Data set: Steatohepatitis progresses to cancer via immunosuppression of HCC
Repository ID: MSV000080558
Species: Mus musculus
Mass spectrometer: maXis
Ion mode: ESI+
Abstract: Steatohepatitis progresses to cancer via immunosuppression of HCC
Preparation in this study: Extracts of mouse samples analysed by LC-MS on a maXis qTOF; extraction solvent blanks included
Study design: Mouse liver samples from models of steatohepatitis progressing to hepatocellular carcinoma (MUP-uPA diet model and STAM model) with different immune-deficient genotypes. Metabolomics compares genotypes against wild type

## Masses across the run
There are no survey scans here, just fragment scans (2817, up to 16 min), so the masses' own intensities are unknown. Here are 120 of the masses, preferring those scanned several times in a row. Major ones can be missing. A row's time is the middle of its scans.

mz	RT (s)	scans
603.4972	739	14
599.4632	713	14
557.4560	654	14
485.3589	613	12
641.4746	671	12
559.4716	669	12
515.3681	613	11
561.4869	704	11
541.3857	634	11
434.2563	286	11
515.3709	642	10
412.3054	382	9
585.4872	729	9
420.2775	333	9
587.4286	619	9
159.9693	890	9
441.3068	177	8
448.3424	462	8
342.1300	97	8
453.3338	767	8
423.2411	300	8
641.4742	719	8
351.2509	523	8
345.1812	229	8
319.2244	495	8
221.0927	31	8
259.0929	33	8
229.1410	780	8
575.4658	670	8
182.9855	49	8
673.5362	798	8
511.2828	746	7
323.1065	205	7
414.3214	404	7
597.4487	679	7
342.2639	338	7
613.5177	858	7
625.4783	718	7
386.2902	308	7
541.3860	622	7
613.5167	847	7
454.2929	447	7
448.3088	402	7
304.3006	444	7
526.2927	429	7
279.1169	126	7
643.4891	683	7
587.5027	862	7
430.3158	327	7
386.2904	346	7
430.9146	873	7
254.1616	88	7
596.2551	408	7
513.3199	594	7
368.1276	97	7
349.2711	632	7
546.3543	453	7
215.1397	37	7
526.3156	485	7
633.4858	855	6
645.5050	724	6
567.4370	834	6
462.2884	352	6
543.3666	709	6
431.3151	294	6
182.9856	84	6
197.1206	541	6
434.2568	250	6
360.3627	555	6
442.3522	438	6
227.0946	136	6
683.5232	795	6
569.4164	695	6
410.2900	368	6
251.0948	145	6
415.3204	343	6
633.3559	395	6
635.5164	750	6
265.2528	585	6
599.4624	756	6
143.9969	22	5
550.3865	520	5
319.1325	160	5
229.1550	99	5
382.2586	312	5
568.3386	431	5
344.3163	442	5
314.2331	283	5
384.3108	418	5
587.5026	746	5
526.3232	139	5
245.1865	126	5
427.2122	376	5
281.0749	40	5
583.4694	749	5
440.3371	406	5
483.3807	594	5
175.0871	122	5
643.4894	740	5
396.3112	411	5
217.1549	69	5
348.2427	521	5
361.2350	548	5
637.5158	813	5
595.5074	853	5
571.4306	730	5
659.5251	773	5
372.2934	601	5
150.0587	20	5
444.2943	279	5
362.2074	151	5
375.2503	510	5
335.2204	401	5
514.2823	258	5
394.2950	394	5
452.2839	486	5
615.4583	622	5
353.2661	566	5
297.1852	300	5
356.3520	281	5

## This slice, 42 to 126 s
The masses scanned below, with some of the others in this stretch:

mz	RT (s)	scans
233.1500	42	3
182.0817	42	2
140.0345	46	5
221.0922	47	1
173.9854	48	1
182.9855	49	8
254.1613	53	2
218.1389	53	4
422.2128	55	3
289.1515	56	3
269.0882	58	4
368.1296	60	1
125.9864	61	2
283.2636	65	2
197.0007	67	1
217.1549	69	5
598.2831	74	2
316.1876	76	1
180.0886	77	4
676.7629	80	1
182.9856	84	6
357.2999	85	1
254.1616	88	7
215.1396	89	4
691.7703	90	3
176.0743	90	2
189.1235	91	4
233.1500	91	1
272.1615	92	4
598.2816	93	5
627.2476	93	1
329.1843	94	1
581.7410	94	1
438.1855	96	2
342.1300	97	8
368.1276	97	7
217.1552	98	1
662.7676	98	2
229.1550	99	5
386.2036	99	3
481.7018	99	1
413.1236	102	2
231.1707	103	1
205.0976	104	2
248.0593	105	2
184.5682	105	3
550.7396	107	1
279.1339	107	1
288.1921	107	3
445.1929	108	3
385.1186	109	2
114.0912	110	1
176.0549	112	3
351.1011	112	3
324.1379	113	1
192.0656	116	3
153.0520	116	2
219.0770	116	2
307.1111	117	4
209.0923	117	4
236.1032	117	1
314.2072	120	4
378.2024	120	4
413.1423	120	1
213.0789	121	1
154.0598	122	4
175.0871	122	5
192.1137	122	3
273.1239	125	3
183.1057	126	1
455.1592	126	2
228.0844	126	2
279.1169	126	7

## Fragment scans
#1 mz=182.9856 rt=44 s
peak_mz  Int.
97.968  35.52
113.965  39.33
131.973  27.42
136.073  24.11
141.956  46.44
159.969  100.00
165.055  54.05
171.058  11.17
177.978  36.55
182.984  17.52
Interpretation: Likely inorganic or metal-containing ion. Estimated probability 0.80.

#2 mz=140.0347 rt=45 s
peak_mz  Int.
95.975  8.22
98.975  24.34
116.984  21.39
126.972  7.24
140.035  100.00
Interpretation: Best ion formula, uncertain: C6H6NO3+. This scan alone may not settle the call.

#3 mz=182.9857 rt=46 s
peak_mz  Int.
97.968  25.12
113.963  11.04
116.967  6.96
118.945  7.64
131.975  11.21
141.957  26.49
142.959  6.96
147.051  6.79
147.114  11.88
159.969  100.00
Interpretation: Likely inorganic or metal-containing ion. Estimated probability 0.80.

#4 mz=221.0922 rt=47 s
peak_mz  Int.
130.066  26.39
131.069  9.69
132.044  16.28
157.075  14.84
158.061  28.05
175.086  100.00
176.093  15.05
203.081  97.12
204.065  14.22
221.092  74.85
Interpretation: Likely formula C11H12N2O3 ([M+H]+, ion C11H13N2O3+). Estimated probability 0.92.
Structure candidates for C11H12N2O3 [M+H]+, most likely first: 0.38 Oxindolylalanine, NC(CC1C(=O)Nc2ccccc21)C(=O)O | 0.06 2-amino-3-(3-hydroxyindol-3-yl)propanoic acid, NC(CC1(O)C=Nc2ccccc21)C(=O)O | 0.04 O=CC1CC2(O)c3ccccc3NC2(O)N1 | 0.52 not listed
Peak assignments: 221.092: precursor | 204.065: C11H10NO3+ | 203.081: C11H11N2O2+ | 175.086: C10H11N2O+ | 157.075: C10H9N2+ | 132.044: C8H6NO+ | 130.066: C9H8N+

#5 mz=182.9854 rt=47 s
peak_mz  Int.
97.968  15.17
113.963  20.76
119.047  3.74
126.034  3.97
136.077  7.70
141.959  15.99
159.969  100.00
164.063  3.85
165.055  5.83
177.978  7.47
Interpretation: Likely inorganic or metal-containing ion. Estimated probability 0.80.

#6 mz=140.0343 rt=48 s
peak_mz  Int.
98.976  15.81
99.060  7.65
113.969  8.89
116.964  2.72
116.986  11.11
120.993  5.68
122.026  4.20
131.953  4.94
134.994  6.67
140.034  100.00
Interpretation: Best ion formula, uncertain: C6H6NO3+.

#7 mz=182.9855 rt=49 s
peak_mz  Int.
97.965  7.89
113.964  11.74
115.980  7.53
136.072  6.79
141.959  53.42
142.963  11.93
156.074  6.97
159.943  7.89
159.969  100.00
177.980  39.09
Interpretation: Likely inorganic or metal-containing ion. Estimated probability 0.80.

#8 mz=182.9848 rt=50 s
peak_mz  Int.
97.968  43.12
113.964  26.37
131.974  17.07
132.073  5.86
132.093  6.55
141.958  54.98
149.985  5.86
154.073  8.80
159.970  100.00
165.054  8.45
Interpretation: Likely inorganic or metal-containing ion. Estimated probability 0.80.

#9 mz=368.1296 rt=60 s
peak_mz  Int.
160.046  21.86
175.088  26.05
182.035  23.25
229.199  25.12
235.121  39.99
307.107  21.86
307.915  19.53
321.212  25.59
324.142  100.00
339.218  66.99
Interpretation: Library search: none. No formula scored well.

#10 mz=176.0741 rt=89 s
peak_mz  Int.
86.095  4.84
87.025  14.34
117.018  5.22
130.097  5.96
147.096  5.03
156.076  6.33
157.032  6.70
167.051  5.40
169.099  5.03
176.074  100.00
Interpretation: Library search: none. No formula scored well. By mass alone: 130.097 C5H12N3O+.

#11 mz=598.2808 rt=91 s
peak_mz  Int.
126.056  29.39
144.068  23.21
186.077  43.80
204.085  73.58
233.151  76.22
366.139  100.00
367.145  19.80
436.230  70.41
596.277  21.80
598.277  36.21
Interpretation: Likely formula C24H43N3O14 ([M+H]+, ion C24H44N3O14+). Estimated probability 0.94. Class: Organooxygen compounds.
Structure candidates for C24H43N3O14 [M+H]+, most likely first: 0.11 CCC(C)C(NC(=O)C(N)C(C)OC1OC(CO)C(O)C(OC2OC(CO)C(O)C(O)C2O)C1NC(C)=O)C(=O)O (in silico) | 0.04 CC(=O)NC1C(OC(C)C(N)C(=O)NC(CC(C)C)C(=O)O)OC(CO)C(O)C1OC1OC(CO)C(O)C(O)C1O (in silico) | 0.85 not listed
Peak assignments: 598.277: precursor | 436.230: C18H34N3O9+ | 366.139: C14H24NO10+ | 233.151: C13H19N3O+• | 186.077: C8H12NO4+ | 144.068: C9H8N2+• | 126.056: C6H8NO2+

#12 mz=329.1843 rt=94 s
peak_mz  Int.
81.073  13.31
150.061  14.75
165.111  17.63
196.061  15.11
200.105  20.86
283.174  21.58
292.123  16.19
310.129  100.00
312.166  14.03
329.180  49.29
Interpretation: Best ion formula, uncertain: C19H25N2O3+. The call may need more than this one scan. Some main peaks are unassigned, so the spectrum may be mixed.

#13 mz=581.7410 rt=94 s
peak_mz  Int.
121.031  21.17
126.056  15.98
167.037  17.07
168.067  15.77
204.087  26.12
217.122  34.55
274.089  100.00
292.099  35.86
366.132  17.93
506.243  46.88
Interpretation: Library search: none. No formula scored well. By mass alone: 126.056 C6H8NO2+.

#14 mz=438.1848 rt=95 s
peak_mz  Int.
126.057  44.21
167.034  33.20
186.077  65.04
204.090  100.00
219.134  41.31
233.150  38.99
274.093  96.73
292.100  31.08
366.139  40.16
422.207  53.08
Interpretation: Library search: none. No formula scored well.

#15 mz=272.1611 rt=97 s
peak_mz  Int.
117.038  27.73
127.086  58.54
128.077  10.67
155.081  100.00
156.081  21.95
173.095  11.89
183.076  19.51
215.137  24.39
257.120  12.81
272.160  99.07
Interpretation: Likely formula C12H21N3O4 ([M+H]+, ion C12H22N3O4+). This scan alone may not settle the call. Estimated probability 0.80.
Structure candidates for C12H21N3O4 [M+H]+, most likely first: 0.15 Gly-Pro-Val, CC(C)C(NC(=O)C1CCCN1C(=O)CN)C(=O)O | 0.85 not listed
Peak assignments: 272.160: precursor | 183.076: C8H11N2O3+ | 173.095: C10H11N3+• | 156.081: C11H10N+ | 155.081: C7H11N2O2+ | 127.086: C6H11N2O+

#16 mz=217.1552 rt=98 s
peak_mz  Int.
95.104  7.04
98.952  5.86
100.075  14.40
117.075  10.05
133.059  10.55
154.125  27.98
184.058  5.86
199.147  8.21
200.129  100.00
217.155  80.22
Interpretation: Likely formula C10H20N2O3 ([M+H]+, ion C10H21N2O3+). Estimated probability 0.81.
Peak assignments: 217.155: precursor | 200.129: C10H18NO3+ | 100.075: C5H10NO+

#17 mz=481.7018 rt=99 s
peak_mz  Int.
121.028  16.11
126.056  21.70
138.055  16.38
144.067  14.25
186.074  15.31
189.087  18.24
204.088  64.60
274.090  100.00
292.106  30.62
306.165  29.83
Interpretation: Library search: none. No formula scored well. By mass alone: 138.055 C7H8NO2+.

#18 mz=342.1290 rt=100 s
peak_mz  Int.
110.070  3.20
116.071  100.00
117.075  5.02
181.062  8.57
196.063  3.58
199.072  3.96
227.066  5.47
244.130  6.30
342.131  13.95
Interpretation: Best ion formula, uncertain: C14H20N3O7+. Estimated probability 0.53.
Structure candidates, most likely first: 0.09 Glu-Asp-Pro, NC(CCC(=O)O)C(=O)NC(CC(=O)O)C(=O)N1CCCC1C(=O)O as [M+H-H2O]+ | 0.03 O=C(O)CC(NC(=O)C1CCC(=O)N1)C(=O)N1CCCC1C(=O)O as [M+H]+ (in silico) | 0.88 not listed
Peak assignments: 342.131: precursor | 244.130: C10H18N3O4+ | 227.066: C9H11N2O5+ | 116.071: C5H10NO2+

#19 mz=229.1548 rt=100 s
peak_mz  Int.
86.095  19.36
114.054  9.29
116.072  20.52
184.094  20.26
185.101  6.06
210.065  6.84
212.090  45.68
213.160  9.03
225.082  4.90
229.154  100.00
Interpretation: Ion formula C11H21N2O3+; adduct and structure open. This scan alone may not settle the call.

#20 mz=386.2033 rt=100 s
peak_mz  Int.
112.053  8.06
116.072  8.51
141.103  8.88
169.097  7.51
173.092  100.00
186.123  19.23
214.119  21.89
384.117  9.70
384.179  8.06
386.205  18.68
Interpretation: Best ion formula, uncertain: C16H28N5O6+. Estimated probability 0.66.
Structure candidates for C16H27N5O6 [M+H]+, most likely first: 0.05 CC(C)C(NC(=O)C(N)CC(N)=O)C(=O)NCC(=O)N1CCCC1C(=O)O (in silico) | 0.04 CC(C)C(NC(=O)C(N)CC(N)=O)C(=O)N1CCCC1C(=O)NCC(=O)O (in silico) | 0.03 CCCC(N)C(=O)NC(CC(N)=O)C(=O)NCC(=O)N1CCCC1C(=O)O (in silico) | 0.88 not listed
Peak assignments: 386.205: precursor | 214.119: C9H16N3O3+ | 186.123: C8H16N3O2+ | 173.092: C7H13N2O3+ | 169.097: C8H13N2O2+ | 116.072: C5H10NO2+

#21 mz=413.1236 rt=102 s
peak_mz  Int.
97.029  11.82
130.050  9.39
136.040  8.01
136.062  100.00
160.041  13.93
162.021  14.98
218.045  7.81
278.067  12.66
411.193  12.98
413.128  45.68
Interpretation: Best ion formula, uncertain: C15H21N6O6S+. Estimated probability 0.58.
Peak assignments: 413.128: precursor | 162.021: C5H8NO3S+ | 136.062: C5H6N5+ | 136.040: C7H6NO2+ | 130.050: C5H8NO3+ | 97.029: C5H5O2+

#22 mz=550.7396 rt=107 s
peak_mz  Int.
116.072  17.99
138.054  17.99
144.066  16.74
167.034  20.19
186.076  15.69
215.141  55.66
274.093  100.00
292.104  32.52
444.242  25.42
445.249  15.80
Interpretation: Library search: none. No formula scored well. By mass alone: 144.066 C6H10NO3+.

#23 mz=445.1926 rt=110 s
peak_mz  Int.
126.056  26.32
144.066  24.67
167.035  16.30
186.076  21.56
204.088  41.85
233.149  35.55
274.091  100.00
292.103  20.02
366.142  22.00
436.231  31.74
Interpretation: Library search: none. No formula scored well. By mass alone: 144.066 C6H10NO3+.

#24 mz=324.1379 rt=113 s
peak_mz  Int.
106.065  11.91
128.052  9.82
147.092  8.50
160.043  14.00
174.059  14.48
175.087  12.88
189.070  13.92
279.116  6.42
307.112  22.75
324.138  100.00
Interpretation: [M+H]+ of C15H21N3O3S, probably CC1(C)SC(CNC(=O)C(N)c2ccccc2)NC1C(=O)O. Estimated probability 0.70. Class: Carboxylic acids and derivatives.
Structure candidates for C15H21N3O3S [M+H]+, most likely first: 0.70 CC1(C)SC(CNC(=O)C(N)c2ccccc2)NC1C(=O)O | 0.30 not listed
Peak assignments: 324.138: precursor | 307.112: C15H19N2O3S+ | 279.116: C14H19N2O2S+ | 189.070: C7H13N2O2S+ from *NCC1NC(C(=O)O)C(C)(C)S1 | 175.087: C10H11N2O+ | 174.059: C7H12NO2S+ from *CC1NC(C(=O)O)C(C)(C)S1 | 160.043: C6H10NO2S+ from *C1NC(C(=O)O)C(C)(C)S1 | 147.092: C9H11N2+ | 128.052: C6H10NS+ | 106.065: C7H8N+ from *C(N)c1ccccc1

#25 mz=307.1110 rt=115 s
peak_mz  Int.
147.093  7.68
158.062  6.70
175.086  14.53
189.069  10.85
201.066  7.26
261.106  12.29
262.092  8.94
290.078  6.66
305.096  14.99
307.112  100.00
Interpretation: Appears at about the same time as scan 24, and the two masses fit one molecule, C15H21N3O3S, as [M+H]+ there and [M+H-NH3]+ here. That would make the ion C15H19N2O3S+.

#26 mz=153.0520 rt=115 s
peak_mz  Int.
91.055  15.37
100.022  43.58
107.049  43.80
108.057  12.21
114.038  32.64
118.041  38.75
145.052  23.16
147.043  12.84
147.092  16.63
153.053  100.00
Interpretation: Best ion formula, uncertain: C6H10NaO3+. This ion alone may not settle the call. Some main peaks are unassigned, so the spectrum may be mixed.

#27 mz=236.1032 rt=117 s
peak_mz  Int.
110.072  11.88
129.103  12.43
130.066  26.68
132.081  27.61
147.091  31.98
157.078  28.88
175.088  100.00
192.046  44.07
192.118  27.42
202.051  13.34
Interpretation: Best ion formula, uncertain: C11H14N3O3+.

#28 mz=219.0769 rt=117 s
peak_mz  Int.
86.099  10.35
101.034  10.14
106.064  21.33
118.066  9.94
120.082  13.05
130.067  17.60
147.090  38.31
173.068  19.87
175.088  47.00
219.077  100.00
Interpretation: Likely formula C11H10N2O3 ([M+H]+, ion C11H11N2O3+).

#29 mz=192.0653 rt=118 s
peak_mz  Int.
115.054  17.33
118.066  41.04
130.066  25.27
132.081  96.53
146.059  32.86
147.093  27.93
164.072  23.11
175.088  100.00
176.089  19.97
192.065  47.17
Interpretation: Best ion formula, uncertain: C10H10NO3+. Estimated probability 0.88.
Peak assignments: 192.065: precursor | 146.059: C9H8NO+ | 130.066: C9H8N+ | 118.066: C8H8N+ | 115.054: C9H7+

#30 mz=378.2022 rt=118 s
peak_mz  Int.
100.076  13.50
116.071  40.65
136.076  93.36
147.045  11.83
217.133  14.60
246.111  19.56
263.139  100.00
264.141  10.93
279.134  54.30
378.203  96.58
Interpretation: [M+H]+ of C19H27N3O5; a weak lead is Val-Tyr-Pro, CC(C)C(N)C(=O)NC(Cc1ccc(O)cc1)C(=O)N1CCCC1C(=O)O or something close to it. Estimated probability 0.52. Class: Carboxylic acids and derivatives.
Structure candidates for C19H27N3O5 [M+H]+, most likely first: 0.13 Val-Tyr-Pro, CC(C)C(N)C(=O)NC(Cc1ccc(O)cc1)C(=O)N1CCCC1C(=O)O | 0.11 NCCCCC(=O)NC(Cc1ccc(O)cc1)C(=O)N1CCCC1C(=O)O (in silico) | 0.07 Tyr-Val-Pro, CC(C)C(NC(=O)C(N)Cc1ccc(O)cc1)C(=O)N1CCCC1C(=O)O | 0.69 not listed
Peak assignments: 378.203: precursor | 279.134: C14H19N2O4+ | 263.139: C14H19N2O3+ | 217.133: C13H17N2O+ | 136.076: C8H10NO+ | 116.071: C5H10NO2+ | 100.076: C5H10NO+

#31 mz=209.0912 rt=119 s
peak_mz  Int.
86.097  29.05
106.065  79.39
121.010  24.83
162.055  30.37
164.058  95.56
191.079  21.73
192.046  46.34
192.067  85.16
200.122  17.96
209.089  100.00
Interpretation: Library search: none. Tentative formulas, best first: C10H13N2O3+, score 0.92. Top candidate: [M+H]+ of C10H12N2O3. If C10H13N2O3+: fragments: 192.067 C10H10NO3+, 162.055 C9H8NO2+, 106.065 C7H8N+.

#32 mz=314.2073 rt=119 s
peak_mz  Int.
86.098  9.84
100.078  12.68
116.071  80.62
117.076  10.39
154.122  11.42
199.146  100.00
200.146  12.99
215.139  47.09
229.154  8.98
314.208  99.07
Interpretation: Ion formula C15H28N3O4+; adduct and structure open. This scan alone may not settle the call. Estimated probability 0.97.
Peak assignments: 314.208: precursor | 229.154: C11H21N2O3+ | 215.139: C10H19N2O3+ | 154.122: C9H16NO+ | 116.071: C5H10NO2+

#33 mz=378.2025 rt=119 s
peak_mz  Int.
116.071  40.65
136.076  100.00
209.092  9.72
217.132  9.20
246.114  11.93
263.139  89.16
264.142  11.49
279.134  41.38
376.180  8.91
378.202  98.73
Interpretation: [M+H]+ of C19H27N3O5; a weak lead is Val-Tyr-Pro, CC(C)C(N)C(=O)NC(Cc1ccc(O)cc1)C(=O)N1CCCC1C(=O)O or something close to it. Estimated probability 0.50. Class: Carboxylic acids and derivatives.
Structure candidates for C19H27N3O5 [M+H]+, most likely first: 0.13 Val-Tyr-Pro, CC(C)C(N)C(=O)NC(Cc1ccc(O)cc1)C(=O)N1CCCC1C(=O)O | 0.04 Tyr-Val-Pro, CC(C)C(NC(=O)C(N)Cc1ccc(O)cc1)C(=O)N1CCCC1C(=O)O | 0.83 not listed
Peak assignments: 378.202: precursor | 279.134: C14H19N2O4+ | 263.139: C14H19N2O3+ | 246.114: C17H14N2+• | 209.092: C10H13N2O3+ | 136.076: C8H10NO+ | 116.071: C5H10NO2+

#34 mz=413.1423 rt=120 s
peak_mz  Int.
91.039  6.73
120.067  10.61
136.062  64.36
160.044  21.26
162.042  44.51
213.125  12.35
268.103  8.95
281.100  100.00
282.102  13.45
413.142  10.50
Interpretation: [M+H]+ of C15H20N6O8. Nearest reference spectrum N6-Threonylcarbamoyladenosine, CC(O)C(NC(=O)Nc1ncnc2c1ncn2C1OC(CO)C(O)C1O)C(=O)O; the fit is partial, so an isomer is as likely. Class: Nucleosides, nucleotides, and analogues > Purine nucleosides.
Peak assignments: 413.142: precursor | 281.100: C10H13N6O4+ | 162.042: C6H4N5O+ | 136.062: C5H6N5+

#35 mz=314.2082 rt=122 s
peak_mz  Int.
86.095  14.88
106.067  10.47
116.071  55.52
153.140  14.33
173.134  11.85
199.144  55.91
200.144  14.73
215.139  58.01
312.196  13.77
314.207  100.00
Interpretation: Likely formula C15H27N3O4 ([M+H]+, ion C15H28N3O4+). Estimated probability 0.71.
Peak assignments: 314.207: precursor | 215.139: C10H19N2O3+ | 200.144: C14H18N+ | 199.144: C10H19N2O2+ | 116.071: C5H10NO2+

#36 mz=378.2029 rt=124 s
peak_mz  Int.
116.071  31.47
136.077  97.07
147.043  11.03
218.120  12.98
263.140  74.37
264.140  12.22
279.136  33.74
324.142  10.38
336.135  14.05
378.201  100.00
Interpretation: [M+H]+ of C19H27N3O5; a weak lead is Val-Tyr-Pro, CC(C)C(N)C(=O)NC(Cc1ccc(O)cc1)C(=O)N1CCCC1C(=O)O or something close to it. Estimated probability 0.52. Class: Carboxylic acids and derivatives.
Structure candidates for C19H27N3O5 [M+H]+, most likely first: 0.13 Val-Tyr-Pro, CC(C)C(N)C(=O)NC(Cc1ccc(O)cc1)C(=O)N1CCCC1C(=O)O | 0.11 NCCCCC(=O)NC(Cc1ccc(O)cc1)C(=O)N1CCCC1C(=O)O (in silico) | 0.07 Tyr-Val-Pro, CC(C)C(NC(=O)C(N)Cc1ccc(O)cc1)C(=O)N1CCCC1C(=O)O | 0.69 not listed
Peak assignments: 378.201: precursor | 279.136: C17H17N3O+• | 263.140: C14H19N2O3+ | 147.043: C7H5N3O+• | 136.077: C8H10NO+ | 116.071: C5H10NO2+

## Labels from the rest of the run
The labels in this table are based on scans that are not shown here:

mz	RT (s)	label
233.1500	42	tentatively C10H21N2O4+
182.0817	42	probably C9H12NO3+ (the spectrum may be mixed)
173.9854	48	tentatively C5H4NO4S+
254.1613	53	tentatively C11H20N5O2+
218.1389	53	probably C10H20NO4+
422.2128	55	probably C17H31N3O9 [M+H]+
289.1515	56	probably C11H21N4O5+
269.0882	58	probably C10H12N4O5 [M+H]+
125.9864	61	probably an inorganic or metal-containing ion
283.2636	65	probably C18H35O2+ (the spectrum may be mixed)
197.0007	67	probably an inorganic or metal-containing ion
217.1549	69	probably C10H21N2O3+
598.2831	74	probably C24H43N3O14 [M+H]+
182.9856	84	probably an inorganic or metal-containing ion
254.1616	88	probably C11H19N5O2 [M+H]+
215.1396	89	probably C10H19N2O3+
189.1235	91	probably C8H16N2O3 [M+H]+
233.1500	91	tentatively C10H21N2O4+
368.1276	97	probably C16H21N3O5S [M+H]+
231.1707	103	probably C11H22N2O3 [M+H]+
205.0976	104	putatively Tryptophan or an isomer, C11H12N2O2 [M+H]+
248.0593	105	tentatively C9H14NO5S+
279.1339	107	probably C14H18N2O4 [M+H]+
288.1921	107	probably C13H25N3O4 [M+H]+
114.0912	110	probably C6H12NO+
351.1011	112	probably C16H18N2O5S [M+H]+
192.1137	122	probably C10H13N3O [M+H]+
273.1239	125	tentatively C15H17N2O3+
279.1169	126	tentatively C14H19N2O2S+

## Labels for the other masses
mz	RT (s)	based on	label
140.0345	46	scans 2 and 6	tentatively C6H6NO3+
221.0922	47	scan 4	probably C11H12N2O3 [M+H]+
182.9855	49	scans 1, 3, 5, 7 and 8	probably an inorganic or metal-containing ion
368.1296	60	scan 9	unassigned
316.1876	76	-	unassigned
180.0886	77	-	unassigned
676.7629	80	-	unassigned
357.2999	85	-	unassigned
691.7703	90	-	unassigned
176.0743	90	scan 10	unassigned
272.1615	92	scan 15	probably C12H21N3O4 [M+H]+
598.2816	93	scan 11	probably C24H43N3O14 [M+H]+
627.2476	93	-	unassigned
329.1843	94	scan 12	tentatively C19H25N2O3+ (the spectrum may be mixed)
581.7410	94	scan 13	unassigned
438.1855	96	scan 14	unassigned
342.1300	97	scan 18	tentatively C14H20N3O7+
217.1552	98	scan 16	probably C10H20N2O3 [M+H]+
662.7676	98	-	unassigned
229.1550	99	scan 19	probably C11H21N2O3+
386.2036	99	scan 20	tentatively C16H28N5O6+
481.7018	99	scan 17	unassigned
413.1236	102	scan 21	tentatively C15H21N6O6S+
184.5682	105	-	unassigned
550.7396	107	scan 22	unassigned
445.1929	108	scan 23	unassigned
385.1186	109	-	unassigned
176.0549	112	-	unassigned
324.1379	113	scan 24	likely CC1(C)SC(CNC(=O)C(N)c2ccccc2)NC1C(=O)O, C15H21N3O3S [M+H]+
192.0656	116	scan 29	tentatively C10H10NO3+
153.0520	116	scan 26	tentatively C6H10NaO3+ (the spectrum may be mixed)
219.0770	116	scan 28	probably C11H10N2O3 [M+H]+
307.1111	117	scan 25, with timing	probably [M+H-NH3]+ of the molecule that gives 324.1379 (likely CC1(C)SC(CNC(=O)C(N)c2ccccc2)NC1C(=O)O)
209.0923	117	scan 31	unassigned
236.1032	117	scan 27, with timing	probably [M+NH4]+ of the molecule that gives 219.0770 (C11H10N2O3)
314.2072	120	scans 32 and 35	probably C15H27N3O4 [M+H]+
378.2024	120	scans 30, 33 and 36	tentatively Val-Tyr-Pro or an isomer, C19H27N3O5 [M+H]+
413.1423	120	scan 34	tentatively N6-Threonylcarbamoyladenosine or an isomer, C15H20N6O8 [M+H]+
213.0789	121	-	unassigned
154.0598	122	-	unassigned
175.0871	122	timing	probably [M+H-NH3]+ of the molecule that gives 192.1137 (C10H13N3O)
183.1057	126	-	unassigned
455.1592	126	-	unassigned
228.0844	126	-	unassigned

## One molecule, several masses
- At 113 s, 2 masses probably come from one molecule, likely CC1(C)SC(CNC(=O)C(N)c2ccccc2)NC1C(=O)O (C15H21N3O3S): 324.1379 [M+H]+ and 307.1111 [M+H-NH3]+.
- At 116 s, 2 masses probably come from one molecule, C11H10N2O3: 219.0770 [M+H]+ and 236.1032 [M+NH4]+.
- At 122 s, 2 masses probably come from one molecule, C10H13N3O: 192.1137 [M+H]+ and 175.0871 [M+H-NH3]+.